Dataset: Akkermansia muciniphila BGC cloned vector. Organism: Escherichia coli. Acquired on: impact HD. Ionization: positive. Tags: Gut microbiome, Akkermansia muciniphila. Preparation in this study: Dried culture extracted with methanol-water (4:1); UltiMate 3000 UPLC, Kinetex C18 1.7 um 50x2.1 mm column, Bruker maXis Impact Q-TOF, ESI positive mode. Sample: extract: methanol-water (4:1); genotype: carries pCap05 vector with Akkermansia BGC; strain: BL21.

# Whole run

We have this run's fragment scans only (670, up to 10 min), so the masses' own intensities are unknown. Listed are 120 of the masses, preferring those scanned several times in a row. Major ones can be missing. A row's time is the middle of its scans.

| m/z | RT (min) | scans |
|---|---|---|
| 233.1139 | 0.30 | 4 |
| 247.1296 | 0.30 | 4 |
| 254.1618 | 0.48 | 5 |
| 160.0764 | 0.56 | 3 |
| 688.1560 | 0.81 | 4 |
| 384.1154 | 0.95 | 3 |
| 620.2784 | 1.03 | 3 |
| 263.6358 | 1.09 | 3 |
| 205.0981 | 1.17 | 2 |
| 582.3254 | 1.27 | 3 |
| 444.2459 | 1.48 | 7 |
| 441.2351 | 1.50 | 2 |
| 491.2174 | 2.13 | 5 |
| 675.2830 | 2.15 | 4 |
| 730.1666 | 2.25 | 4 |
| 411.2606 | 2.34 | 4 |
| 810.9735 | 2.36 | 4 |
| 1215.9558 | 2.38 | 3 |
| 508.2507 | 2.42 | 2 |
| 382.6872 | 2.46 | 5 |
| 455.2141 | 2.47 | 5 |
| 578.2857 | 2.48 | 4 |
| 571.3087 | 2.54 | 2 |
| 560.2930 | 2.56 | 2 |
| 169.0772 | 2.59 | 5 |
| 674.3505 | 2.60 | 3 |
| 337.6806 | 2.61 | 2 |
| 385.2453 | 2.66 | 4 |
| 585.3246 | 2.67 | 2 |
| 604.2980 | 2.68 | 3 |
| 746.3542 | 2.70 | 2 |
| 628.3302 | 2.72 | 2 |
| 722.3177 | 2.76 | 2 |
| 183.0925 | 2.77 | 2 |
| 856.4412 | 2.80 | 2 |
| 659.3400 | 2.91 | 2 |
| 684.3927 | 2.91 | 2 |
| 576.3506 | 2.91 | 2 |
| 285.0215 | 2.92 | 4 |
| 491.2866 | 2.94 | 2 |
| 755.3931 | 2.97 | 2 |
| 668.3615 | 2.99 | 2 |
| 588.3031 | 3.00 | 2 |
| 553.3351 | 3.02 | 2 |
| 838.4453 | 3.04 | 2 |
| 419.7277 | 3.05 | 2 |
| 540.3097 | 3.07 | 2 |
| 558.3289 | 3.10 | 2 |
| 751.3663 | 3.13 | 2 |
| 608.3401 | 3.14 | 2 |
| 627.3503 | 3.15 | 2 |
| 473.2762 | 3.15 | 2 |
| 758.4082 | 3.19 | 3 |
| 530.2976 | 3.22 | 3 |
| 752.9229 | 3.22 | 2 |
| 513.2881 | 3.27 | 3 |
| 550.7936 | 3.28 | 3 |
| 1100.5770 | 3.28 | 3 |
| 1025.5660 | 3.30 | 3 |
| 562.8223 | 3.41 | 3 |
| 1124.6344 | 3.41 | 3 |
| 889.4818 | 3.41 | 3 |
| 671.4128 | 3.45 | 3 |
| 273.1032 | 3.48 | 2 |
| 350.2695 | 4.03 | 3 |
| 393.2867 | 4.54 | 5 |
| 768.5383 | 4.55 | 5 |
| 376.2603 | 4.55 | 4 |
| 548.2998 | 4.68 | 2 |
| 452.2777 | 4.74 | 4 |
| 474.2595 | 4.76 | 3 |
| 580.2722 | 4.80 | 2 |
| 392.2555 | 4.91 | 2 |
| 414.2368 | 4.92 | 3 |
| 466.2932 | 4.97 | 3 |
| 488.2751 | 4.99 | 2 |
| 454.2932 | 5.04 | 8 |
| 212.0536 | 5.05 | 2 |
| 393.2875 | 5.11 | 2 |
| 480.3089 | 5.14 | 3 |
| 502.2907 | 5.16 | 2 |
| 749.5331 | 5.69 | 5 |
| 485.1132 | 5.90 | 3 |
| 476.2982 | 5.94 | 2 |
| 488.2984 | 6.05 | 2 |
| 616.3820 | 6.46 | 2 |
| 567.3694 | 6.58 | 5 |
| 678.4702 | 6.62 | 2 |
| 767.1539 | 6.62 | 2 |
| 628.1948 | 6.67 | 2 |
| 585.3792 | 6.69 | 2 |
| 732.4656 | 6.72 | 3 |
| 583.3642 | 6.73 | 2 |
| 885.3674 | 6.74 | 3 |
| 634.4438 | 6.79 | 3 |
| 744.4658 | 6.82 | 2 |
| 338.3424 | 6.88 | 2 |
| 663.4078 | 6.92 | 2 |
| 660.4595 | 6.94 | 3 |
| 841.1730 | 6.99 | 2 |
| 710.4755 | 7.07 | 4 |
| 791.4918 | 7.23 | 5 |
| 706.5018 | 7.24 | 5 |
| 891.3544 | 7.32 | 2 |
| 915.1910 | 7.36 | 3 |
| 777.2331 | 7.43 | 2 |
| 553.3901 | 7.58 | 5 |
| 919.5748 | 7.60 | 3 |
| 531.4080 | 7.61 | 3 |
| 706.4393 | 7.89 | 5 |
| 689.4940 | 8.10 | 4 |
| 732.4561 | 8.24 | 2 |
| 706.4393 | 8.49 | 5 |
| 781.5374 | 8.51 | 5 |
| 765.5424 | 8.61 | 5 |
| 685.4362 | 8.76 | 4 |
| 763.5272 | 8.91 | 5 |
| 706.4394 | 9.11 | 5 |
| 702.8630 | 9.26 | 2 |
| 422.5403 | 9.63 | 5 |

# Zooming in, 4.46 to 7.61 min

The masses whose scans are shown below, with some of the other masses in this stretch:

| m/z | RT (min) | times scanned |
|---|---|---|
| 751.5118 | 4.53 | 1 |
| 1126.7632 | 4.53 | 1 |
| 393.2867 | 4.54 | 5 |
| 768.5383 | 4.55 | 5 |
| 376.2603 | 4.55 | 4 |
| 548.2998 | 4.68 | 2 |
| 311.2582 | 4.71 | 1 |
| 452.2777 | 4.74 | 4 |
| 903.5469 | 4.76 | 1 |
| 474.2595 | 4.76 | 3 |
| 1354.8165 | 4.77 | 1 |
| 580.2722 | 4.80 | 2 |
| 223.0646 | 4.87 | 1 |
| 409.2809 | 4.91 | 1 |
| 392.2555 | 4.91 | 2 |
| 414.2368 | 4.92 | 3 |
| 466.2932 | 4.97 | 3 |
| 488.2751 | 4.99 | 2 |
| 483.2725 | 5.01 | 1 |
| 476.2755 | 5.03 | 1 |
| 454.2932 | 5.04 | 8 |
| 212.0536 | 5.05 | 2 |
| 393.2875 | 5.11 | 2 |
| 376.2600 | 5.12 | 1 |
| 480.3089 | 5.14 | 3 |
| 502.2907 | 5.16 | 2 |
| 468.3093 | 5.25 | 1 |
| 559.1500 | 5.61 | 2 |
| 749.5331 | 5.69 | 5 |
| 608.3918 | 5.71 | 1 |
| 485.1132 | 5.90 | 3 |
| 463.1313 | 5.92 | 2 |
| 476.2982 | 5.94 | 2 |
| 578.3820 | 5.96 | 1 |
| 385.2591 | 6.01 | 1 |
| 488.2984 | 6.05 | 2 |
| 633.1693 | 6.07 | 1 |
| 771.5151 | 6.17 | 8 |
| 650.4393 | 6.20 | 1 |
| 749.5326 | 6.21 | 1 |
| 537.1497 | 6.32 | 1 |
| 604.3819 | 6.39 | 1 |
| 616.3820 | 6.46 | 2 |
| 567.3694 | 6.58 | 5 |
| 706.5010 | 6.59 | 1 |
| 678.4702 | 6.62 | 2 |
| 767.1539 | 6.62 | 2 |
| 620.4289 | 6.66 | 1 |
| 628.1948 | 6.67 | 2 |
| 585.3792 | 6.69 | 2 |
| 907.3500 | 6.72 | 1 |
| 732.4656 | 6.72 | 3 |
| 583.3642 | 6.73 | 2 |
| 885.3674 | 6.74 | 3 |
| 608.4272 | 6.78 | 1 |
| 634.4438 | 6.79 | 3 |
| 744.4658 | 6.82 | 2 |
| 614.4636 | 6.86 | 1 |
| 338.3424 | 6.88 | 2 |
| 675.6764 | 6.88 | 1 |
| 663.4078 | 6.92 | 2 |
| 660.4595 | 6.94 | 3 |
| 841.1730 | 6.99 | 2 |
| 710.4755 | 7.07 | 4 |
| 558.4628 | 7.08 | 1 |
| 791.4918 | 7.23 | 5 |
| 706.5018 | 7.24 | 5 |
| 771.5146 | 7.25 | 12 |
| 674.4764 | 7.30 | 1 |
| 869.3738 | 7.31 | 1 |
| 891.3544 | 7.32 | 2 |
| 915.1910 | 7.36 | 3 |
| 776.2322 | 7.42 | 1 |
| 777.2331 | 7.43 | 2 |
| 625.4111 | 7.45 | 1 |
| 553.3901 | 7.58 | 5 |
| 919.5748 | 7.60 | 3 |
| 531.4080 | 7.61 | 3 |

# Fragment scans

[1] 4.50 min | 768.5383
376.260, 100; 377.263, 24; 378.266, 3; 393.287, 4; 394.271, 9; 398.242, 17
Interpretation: Tentatively CC(C)(C)C(=O)Nc1cc(NC(=O)C(C)(C)C)cc(NC(=O)C(C)(C)C)c1 (C21H33N3O3, [2M+NH4]+). Class: Benzene and substituted derivatives. This ion alone may not settle the call.
Peaks:
398.242 C18H32N5O5+

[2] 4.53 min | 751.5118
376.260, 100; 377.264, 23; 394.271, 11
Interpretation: Appears at about the same time as scan 1, and together they fit one molecule, C21H33N3O3, as [2M+NH4]+ there and [2M+H]+ here. Tentatively CC(C)(C)C(=O)Nc1cc(NC(=O)C(C)(C)C)cc(NC(=O)C(C)(C)C)c1 (C21H33N3O3, [2M+H]+). This ion alone may not settle the call.

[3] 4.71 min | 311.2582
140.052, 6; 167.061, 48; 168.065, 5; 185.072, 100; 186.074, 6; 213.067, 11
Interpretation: The ion is C19H35O3+. May be an in-source fragment. Some main peaks are unassigned, so the spectrum may be mixed.

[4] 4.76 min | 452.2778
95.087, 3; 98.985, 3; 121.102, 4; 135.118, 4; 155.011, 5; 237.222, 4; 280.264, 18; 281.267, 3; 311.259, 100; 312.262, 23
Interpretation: lysophosphatidylethanolamine; LPE 16:1; C21H42NO7P; [M+H]+. Double-bond position and branching are not determined.
Peaks:
135.118 C10H15+
155.011 C3H8O5P+
280.264 C18H34NO+
311.259 C19H35O3+

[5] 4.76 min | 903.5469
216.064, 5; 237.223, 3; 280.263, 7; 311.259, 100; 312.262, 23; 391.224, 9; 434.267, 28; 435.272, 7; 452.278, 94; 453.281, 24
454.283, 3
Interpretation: Appears at about the same time as scan 4, and together they fit one molecule, C21H42NO7P, as [M+H]+ there and [2M+H]+ here. So this ion is probably C42H85N2O14P2+.
Peaks:
216.064 C5H15NO6P+
311.259 C19H35O3+
434.267 C21H41NO6P+

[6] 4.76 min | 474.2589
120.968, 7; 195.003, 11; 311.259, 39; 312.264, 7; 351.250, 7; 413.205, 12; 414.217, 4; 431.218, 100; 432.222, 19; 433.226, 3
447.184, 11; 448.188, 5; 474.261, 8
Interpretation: Elutes with scan 4, and together they fit one molecule, C21H42NO7P, as [M+H]+ there and [M+Na]+ here. A weak lead: LPE 16:1, C21H42NO7P, [M+Na]+.
Peaks:
195.003 C3H9NaO6P+
431.218 C19H37NaO7P+ (C2H5N lost)
474.261 C21H42NNaO7P+ (precursor)

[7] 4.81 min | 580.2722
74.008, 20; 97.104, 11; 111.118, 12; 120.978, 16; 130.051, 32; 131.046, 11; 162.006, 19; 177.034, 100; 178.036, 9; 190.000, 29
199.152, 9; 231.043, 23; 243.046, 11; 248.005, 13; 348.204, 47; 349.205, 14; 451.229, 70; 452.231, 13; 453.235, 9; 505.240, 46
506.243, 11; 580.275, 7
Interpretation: Likely formula C25H45N3O8S2 ([M+H]+, ion C25H46N3O8S2+).
Peaks:
111.118 C8H15+
130.051 C5H8NO3+
131.046 C4H7N2O3+
162.006 C5H8NOS2+
199.152 C12H23S+
231.043 C8H11N2O4S+
248.005 C8H10NO4S2+
451.229 C23H35N2O5S+
505.240 C23H41N2O6S2+ (C2H5NO2 lost)
580.275 C25H46N3O8S2+ (precursor)

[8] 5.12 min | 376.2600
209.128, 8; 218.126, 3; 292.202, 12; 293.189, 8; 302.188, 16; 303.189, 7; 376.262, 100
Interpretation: The ion is C21H34N3O3+. A better scan would help confirm this.

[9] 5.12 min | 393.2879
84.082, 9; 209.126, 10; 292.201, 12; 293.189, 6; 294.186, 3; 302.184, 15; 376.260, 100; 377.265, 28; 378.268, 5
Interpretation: Tentatively CC(C)(C)C(=O)Nc1cc(NC(=O)C(C)(C)C)cc(NC(=O)C(C)(C)C)c1 (C21H33N3O3, [M+NH4]+). Class: Benzene and substituted derivatives.
Peaks:
84.082 C5H10N+
293.189 C16H25N2O3+
376.260 C21H34N3O3+ (NH3 lost)
Candidates for C21H33N3O3 [M+NH4]+, with the chance of each:
CC(C)(C)C(=O)Nc1cc(NC(=O)C(C)(C)C)cc(NC(=O)C(C)(C)C)c1 (0.67)
N-[3,5-bis(2-methylbutanoylamino)phenyl]-2-methylbutanamide, CCC(C)C(=O)Nc1cc(NC(=O)C(C)CC)cc(NC(=O)C(C)CC)c1 (0.05)
none of these (0.28)

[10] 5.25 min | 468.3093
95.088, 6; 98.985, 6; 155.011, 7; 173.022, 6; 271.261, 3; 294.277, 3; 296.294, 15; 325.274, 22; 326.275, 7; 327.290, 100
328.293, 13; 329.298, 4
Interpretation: Fragments are those of a lysophosphatidylethanolamine. Mass fits LPE 17:0, C22H46NO7P, as [M+H]+.
Peaks:
98.985 H4O4P+
155.011 C3H8O5P+
173.022 C3H10O6P+
325.274 C20H37O3+
327.290 C20H39O3+

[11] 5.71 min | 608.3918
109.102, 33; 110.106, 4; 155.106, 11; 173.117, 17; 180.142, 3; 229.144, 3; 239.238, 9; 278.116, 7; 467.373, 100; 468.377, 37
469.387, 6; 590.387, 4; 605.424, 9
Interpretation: The ion is C30H59NO9P+. Class: Glycerophospholipids.
Peaks:
109.102 C8H13+
239.238 C16H31O+
278.116 C11H21NO5P+
467.373 C28H51O5+

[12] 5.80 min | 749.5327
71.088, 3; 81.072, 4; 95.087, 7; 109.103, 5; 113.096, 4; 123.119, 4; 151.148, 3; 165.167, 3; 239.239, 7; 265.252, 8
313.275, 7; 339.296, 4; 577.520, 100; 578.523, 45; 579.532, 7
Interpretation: Tentative composition C40H78O10P+.
Peaks:
95.087 C7H11+
239.239 C16H31O+
313.275 C19H37O3+
577.520 C37H69O4+

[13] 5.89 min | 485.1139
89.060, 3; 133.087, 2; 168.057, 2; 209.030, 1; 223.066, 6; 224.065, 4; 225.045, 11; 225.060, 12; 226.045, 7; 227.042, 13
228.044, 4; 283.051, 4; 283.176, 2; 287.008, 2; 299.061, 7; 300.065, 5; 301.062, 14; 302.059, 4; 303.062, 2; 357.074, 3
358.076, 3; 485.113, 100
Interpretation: Likely siloxane background ion.

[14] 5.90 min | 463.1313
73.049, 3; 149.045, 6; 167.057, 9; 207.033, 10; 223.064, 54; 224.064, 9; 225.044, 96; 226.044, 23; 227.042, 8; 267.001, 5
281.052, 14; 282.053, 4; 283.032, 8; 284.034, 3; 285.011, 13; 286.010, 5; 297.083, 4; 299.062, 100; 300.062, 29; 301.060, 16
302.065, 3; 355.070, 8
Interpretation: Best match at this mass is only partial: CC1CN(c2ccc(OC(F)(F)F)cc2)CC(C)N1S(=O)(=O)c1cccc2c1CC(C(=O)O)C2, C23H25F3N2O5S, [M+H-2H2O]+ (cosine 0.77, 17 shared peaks).

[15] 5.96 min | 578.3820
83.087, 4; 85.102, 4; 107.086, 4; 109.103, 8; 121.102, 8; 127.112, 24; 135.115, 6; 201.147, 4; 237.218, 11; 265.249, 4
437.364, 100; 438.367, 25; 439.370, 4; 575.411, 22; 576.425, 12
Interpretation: Level 3: PE 24:1 | C29H56NO8P | [M+H]+. Sum composition; the individual chains are not resolved.
Peaks:
85.102 C6H13+
107.086 C8H11+
121.102 C9H13+
127.112 C8H15O+
437.364 C27H49O4+

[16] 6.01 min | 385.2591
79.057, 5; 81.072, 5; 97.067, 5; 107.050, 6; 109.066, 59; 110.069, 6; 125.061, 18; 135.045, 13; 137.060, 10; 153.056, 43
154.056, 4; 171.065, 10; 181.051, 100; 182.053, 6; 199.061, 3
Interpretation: Likely formula C21H36O6 ([M+H]+, ion C21H37O6+).
Peaks:
107.050 C7H7O+
109.066 C7H9O+
125.061 C7H9O2+
135.045 C8H7O2+
153.056 C8H9O3+
181.051 C9H9O4+
Candidates for C21H36O6 [M+H]+, with the chance of each:
tributyl cyclohexane-1,2,3-tricarboxylate, CCCCOC(=O)C1CCCC(C(=O)OCCCC)C1C(=O)OCCCC (0.22)
tributyl cyclohexane-1,2,4-tricarboxylate, CCCCOC(=O)C1CCC(C(=O)OCCCC)C(C(=O)OCCCC)C1 (0.15)
tris(2-methylpropyl) cyclohexane-1,2,3-tricarboxylate, CC(C)COC(=O)C1CCCC(C(=O)OCC(C)C)C1C(=O)OCC(C)C (0.09)
tributyl cyclohexane-1,3,5-tricarboxylate, CCCCOC(=O)C1CC(C(=O)OCCCC)CC(C(=O)OCCCC)C1 (0.06)
tris(2-methylpropyl) cyclohexane-1,2,4-tricarboxylate, CC(C)COC(=O)C1CCC(C(=O)OCC(C)C)C(C(=O)OCC(C)C)C1 (0.06)
none of these (0.42)

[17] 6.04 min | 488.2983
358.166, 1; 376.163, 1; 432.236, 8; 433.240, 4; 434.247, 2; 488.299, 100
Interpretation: Tentative composition C26H43NNaO6+. A better scan would help confirm this.
Peaks:
358.166 C18H25NNaO5+
432.236 C22H35NNaO6+ (C4H8 lost)
488.299 C26H43NNaO6+ (precursor)

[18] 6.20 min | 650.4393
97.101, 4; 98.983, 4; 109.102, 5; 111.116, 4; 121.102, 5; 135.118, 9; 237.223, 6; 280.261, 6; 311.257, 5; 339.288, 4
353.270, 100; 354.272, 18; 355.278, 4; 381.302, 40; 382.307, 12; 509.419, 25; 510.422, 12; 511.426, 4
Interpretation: Fragments with one fitting formula: 135.118 C10H15+, 121.102 C9H13+.

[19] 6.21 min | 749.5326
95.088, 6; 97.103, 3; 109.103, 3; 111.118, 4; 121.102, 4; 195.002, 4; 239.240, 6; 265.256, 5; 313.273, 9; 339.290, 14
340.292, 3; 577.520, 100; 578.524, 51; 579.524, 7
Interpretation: Tentative composition C40H78O10P+.
Peaks:
121.102 C9H13+
239.240 C16H31O+
265.256 C18H33O+
339.290 C21H39O3+
577.520 C37H69O4+

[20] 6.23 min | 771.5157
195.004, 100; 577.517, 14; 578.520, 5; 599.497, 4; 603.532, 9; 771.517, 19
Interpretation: Likely formula C40H77O10P ([M+Na]+, ion C40H77NaO10P+).
Peaks:
195.004 C3H9NaO6P+
771.517 C40H77NaO10P+ (precursor)

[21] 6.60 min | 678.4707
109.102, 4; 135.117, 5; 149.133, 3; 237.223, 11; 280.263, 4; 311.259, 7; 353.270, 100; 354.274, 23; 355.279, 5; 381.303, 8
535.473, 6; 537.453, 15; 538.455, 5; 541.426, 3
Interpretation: Tentative composition C35H69NO9P+. A better scan would help confirm this.
Peaks:
135.117 C10H15+
237.223 C16H29O+
311.259 C19H35O3+
353.270 C21H37O4+
381.303 C23H41O4+
535.473 C34H63O4+
537.453 C33H61O5+

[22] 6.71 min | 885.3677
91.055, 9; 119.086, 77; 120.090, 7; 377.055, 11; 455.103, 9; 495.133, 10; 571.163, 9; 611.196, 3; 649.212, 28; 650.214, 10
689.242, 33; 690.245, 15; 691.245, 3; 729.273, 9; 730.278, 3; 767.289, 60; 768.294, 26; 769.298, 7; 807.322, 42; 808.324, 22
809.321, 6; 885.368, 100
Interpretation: Mass differences fit C6H6 to 807.322. Fragments with one fitting formula: 119.086 C9H11+, 91.055 C7H7+.

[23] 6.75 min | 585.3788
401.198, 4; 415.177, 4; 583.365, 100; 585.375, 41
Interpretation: Tentative formulas, best first: C35H53O7+, score 0.55; C28H58O10P+, score 0.38. Top candidate: [M+H]+ of C35H52O7.

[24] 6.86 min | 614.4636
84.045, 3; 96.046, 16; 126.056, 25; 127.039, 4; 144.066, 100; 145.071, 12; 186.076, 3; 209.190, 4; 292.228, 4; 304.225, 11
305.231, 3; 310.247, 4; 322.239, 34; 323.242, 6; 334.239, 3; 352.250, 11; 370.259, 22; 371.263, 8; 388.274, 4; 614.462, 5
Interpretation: Fragments with one fitting formula: 144.066 C6H10NO3+, 96.046 C5H6NO+.

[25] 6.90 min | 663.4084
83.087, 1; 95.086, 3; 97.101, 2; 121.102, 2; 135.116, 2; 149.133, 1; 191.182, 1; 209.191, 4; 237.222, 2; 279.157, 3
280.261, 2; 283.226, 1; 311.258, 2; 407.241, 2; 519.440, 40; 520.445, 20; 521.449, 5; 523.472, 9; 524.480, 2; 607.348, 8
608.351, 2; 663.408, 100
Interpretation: Tentative composition C35H60NaO10+. A better scan would help confirm this.

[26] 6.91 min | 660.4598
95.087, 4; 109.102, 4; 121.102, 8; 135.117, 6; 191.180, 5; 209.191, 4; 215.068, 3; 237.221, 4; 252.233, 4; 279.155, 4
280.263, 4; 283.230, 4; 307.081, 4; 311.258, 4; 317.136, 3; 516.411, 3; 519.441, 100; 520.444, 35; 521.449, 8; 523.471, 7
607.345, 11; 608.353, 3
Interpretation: Level 3: PE 30:2 | C35H66NO8P | [M+H]+. Only the total of carbons and double bonds is known.
Peaks:
121.102 C9H13+
135.117 C10H15+
191.180 C14H23+
209.191 C14H25O+
252.233 C16H30NO+
519.441 C33H59O4+

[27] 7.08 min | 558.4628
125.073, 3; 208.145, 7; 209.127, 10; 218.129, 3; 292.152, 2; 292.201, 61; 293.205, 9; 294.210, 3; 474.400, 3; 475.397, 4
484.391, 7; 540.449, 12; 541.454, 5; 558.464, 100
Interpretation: Tentative composition C34H60N3O3+. This ion alone may not settle the call.

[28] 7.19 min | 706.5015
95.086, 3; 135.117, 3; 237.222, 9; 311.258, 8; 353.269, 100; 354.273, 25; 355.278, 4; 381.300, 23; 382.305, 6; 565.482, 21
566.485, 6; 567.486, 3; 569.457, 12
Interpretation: The ion is C37H73NO9P+. Class: Glycerophospholipids. A better scan would help confirm this.
Peaks:
237.222 C16H29O+
353.269 C21H37O4+
569.457 C30H66O7P+

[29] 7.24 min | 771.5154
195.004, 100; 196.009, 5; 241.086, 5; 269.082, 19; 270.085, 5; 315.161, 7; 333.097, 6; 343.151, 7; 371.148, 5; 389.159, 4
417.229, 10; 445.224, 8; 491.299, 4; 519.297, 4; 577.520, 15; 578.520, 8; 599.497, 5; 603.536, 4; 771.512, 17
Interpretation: Likely formula C40H77O10P ([M+Na]+, ion C40H77NaO10P+). Class: Glycerophospholipids.
Peaks:
195.004 C3H9NaO6P+
315.161 C19H23O4+
445.224 C18H38O10P+
771.512 C40H77NaO10P+ (precursor)

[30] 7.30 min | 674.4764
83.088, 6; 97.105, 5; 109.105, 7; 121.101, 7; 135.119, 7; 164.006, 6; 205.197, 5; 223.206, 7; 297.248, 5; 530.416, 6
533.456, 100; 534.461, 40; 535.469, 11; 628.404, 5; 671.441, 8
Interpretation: Lipid: PE 31:2 (C36H68NO8P, [M+H]+). Sum composition; the individual chains are not resolved.
Peaks:
121.101 C9H13+
205.197 C15H25+
533.456 C34H61O4+

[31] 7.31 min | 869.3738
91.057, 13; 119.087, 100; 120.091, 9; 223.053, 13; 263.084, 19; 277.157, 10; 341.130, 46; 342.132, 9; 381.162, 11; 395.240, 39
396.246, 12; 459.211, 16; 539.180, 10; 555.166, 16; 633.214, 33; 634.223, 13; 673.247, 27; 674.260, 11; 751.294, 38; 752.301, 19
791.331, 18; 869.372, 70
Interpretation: Mass differences fit C6H6 to 791.331. Fragments with one fitting formula: 119.087 C9H11+.

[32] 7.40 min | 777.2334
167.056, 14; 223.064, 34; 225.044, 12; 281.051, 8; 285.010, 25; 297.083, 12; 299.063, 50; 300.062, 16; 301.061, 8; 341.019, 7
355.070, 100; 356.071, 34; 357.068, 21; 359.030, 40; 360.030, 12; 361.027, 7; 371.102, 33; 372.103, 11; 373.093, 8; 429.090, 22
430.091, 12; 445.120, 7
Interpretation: Likely siloxane background ion.

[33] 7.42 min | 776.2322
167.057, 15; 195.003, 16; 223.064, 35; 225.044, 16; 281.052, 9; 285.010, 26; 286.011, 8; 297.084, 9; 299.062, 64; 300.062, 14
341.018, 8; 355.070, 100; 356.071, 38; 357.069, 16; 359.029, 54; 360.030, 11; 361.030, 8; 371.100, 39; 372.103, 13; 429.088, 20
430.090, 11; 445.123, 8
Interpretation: Likely siloxane background ion.

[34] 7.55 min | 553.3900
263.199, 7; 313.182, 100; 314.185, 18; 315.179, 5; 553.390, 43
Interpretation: Likely formula C30H58O5S ([M+Na]+, ion C30H58NaO5S+).
Peaks:
263.199 C15H28NaO2+
313.182 C15H30NaO3S+
553.390 C30H58NaO5S+ (precursor)
Candidates for C30H58O5S [M+Na]+, with the chance of each:
Didodecyl 3,3'-sulphinylbispropionate, CCCCCCCCCCCCOC(=O)CC[S+]([O-])CCC(=O)OCCCCCCCCCCCC (0.37)
none of these (0.63)

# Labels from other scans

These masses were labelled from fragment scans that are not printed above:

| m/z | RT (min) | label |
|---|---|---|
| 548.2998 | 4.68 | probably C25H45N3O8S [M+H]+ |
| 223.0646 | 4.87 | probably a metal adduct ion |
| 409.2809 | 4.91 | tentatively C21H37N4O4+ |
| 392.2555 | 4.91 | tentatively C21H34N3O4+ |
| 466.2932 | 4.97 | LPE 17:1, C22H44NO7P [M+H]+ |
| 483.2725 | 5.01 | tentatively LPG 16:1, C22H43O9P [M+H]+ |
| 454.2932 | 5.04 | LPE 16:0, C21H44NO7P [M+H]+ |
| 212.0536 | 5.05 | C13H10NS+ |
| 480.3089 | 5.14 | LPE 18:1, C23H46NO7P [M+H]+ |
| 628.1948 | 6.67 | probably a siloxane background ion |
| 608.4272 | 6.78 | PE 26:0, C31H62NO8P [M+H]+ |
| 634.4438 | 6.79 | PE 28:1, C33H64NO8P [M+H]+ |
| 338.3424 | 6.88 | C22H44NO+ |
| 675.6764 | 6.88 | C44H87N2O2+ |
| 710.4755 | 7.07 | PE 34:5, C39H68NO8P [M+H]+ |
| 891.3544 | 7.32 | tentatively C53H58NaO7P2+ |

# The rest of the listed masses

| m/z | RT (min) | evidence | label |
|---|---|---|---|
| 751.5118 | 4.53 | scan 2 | tentatively CC(C)(C)C(=O)Nc1cc(NC(=O)C(C)(C)C)cc(NC(=O)C(C)(C)C)c1, C21H33N3O3 [2M+H]+, usually a lab contaminant |
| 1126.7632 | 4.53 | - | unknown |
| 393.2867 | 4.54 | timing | probably [M+NH4]+ of the molecule that gives 751.5118 (C21H33N3O3), usually a lab contaminant |
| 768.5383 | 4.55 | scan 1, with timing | probably [2M+NH4]+ of the molecule that gives 751.5118 (C21H33N3O3), usually a lab contaminant |
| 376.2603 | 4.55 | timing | probably [M+H]+ of the molecule that gives 751.5118 (C21H33N3O3), usually a lab contaminant |
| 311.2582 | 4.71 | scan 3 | probably C19H35O3+ (the spectrum may be mixed) |
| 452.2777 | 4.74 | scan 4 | LPE 16:1, C21H42NO7P [M+H]+ |
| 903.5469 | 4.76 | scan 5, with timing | probably [2M+H]+ of the molecule that gives 452.2777 (LPE 16:1) |
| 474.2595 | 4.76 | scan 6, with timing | probably [M+Na]+ of the molecule that gives 452.2777 (LPE 16:1) |
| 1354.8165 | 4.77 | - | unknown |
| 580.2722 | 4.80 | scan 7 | probably C25H45N3O8S2 [M+H]+ |
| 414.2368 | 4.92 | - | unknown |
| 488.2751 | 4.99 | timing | probably [M+Na]+ of the molecule that gives 466.2932 (LPE 17:1) |
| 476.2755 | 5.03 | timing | probably [M+Na]+ of the molecule that gives 454.2932 (LPE 16:0) |
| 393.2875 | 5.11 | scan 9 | tentatively CC(C)(C)C(=O)Nc1cc(NC(=O)C(C)(C)C)cc(NC(=O)C(C)(C)C)c1, C21H33N3O3 [M+NH4]+, usually a lab contaminant |
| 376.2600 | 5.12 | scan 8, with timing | probably [M+H]+ of the molecule that gives 393.2875 (C21H33N3O3), usually a lab contaminant |
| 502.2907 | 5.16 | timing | probably [M+Na]+ of the molecule that gives 480.3089 (LPE 18:1) |
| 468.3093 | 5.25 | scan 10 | LPE 17:0, C22H46NO7P [M+H]+ |
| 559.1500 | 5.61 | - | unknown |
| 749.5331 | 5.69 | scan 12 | tentatively C40H78O10P+ |
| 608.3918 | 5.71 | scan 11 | C30H59NO9P+ |
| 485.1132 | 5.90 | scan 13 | probably a siloxane background ion |
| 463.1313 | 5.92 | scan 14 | unknown |
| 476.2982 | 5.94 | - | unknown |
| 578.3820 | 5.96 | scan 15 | PE 24:1, C29H56NO8P [M+H]+ |
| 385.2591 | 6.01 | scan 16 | probably C21H36O6 [M+H]+ |
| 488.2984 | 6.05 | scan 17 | tentatively C26H43NNaO6+ |
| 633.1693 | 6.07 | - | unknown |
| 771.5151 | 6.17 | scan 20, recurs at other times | probably C40H77O10P [M+Na]+ (perhaps background, or a peak's tail) |
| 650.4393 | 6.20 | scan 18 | unknown |
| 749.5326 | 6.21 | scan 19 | tentatively C40H78O10P+ |
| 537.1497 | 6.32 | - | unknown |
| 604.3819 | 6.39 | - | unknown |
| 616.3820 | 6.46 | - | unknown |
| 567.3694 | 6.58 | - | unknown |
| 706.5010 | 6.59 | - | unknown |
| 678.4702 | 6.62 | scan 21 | tentatively C35H69NO9P+ |
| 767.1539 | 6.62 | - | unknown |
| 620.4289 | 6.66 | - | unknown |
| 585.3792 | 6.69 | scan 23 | unknown |
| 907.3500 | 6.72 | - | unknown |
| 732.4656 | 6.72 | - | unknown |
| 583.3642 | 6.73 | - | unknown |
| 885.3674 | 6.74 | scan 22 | unknown |
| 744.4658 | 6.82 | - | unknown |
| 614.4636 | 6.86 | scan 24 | unknown |
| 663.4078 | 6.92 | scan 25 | tentatively C35H60NaO10+ |
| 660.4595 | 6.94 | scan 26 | PE 30:2, C35H66NO8P [M+H]+ |
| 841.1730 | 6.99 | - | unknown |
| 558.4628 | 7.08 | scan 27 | tentatively C34H60N3O3+ |
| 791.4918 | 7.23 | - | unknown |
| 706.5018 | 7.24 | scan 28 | probably C37H73NO9P+ |
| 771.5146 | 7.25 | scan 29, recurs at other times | probably C40H77O10P [M+Na]+ (perhaps background, or a peak's tail) |
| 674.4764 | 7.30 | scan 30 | PE 31:2, C36H68NO8P [M+H]+ |
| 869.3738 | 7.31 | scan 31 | unknown |
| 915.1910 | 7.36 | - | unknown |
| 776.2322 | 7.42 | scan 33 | probably a siloxane background ion |
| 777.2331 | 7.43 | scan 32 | probably a siloxane background ion |
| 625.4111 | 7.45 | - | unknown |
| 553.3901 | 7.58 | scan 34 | probably C30H58O5S [M+Na]+ |
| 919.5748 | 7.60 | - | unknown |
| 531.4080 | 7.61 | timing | probably [M+H]+ of the molecule that gives 553.3901 (C30H58O5S) |

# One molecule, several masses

- At 4.53 min, 4 masses probably come from one molecule, tentatively CC(C)(C)C(=O)Nc1cc(NC(=O)C(C)(C)C)cc(NC(=O)C(C)(C)C)c1 (C21H33N3O3), usually a lab contaminant: 751.5118 [2M+H]+, 376.2603 [M+H]+, 393.2867 [M+NH4]+ and 768.5383 [2M+NH4]+.
- At 4.74 min, 3 masses probably come from one molecule, LPE 16:1 (C21H42NO7P): 452.2777 [M+H]+, 474.2595 [M+Na]+ and 903.5469 [2M+H]+.
- At 4.97 min, 2 masses probably come from one molecule, LPE 17:1 (C22H44NO7P): 466.2932 [M+H]+ and 488.2751 [M+Na]+.
- At 5.04 min, 2 masses probably come from one molecule, LPE 16:0 (C21H44NO7P): 454.2932 [M+H]+ and 476.2755 [M+Na]+.
- At 5.11 min, 2 masses probably come from one molecule, tentatively CC(C)(C)C(=O)Nc1cc(NC(=O)C(C)(C)C)cc(NC(=O)C(C)(C)C)c1 (C21H33N3O3), usually a lab contaminant: 393.2875 [M+NH4]+ and 376.2600 [M+H]+.
- At 5.14 min, 2 masses probably come from one molecule, LPE 18:1 (C23H46NO7P): 480.3089 [M+H]+ and 502.2907 [M+Na]+.
- At 7.58 min, 2 masses probably come from one molecule, C30H58O5S: 553.3901 [M+Na]+ and 531.4080 [M+H]+.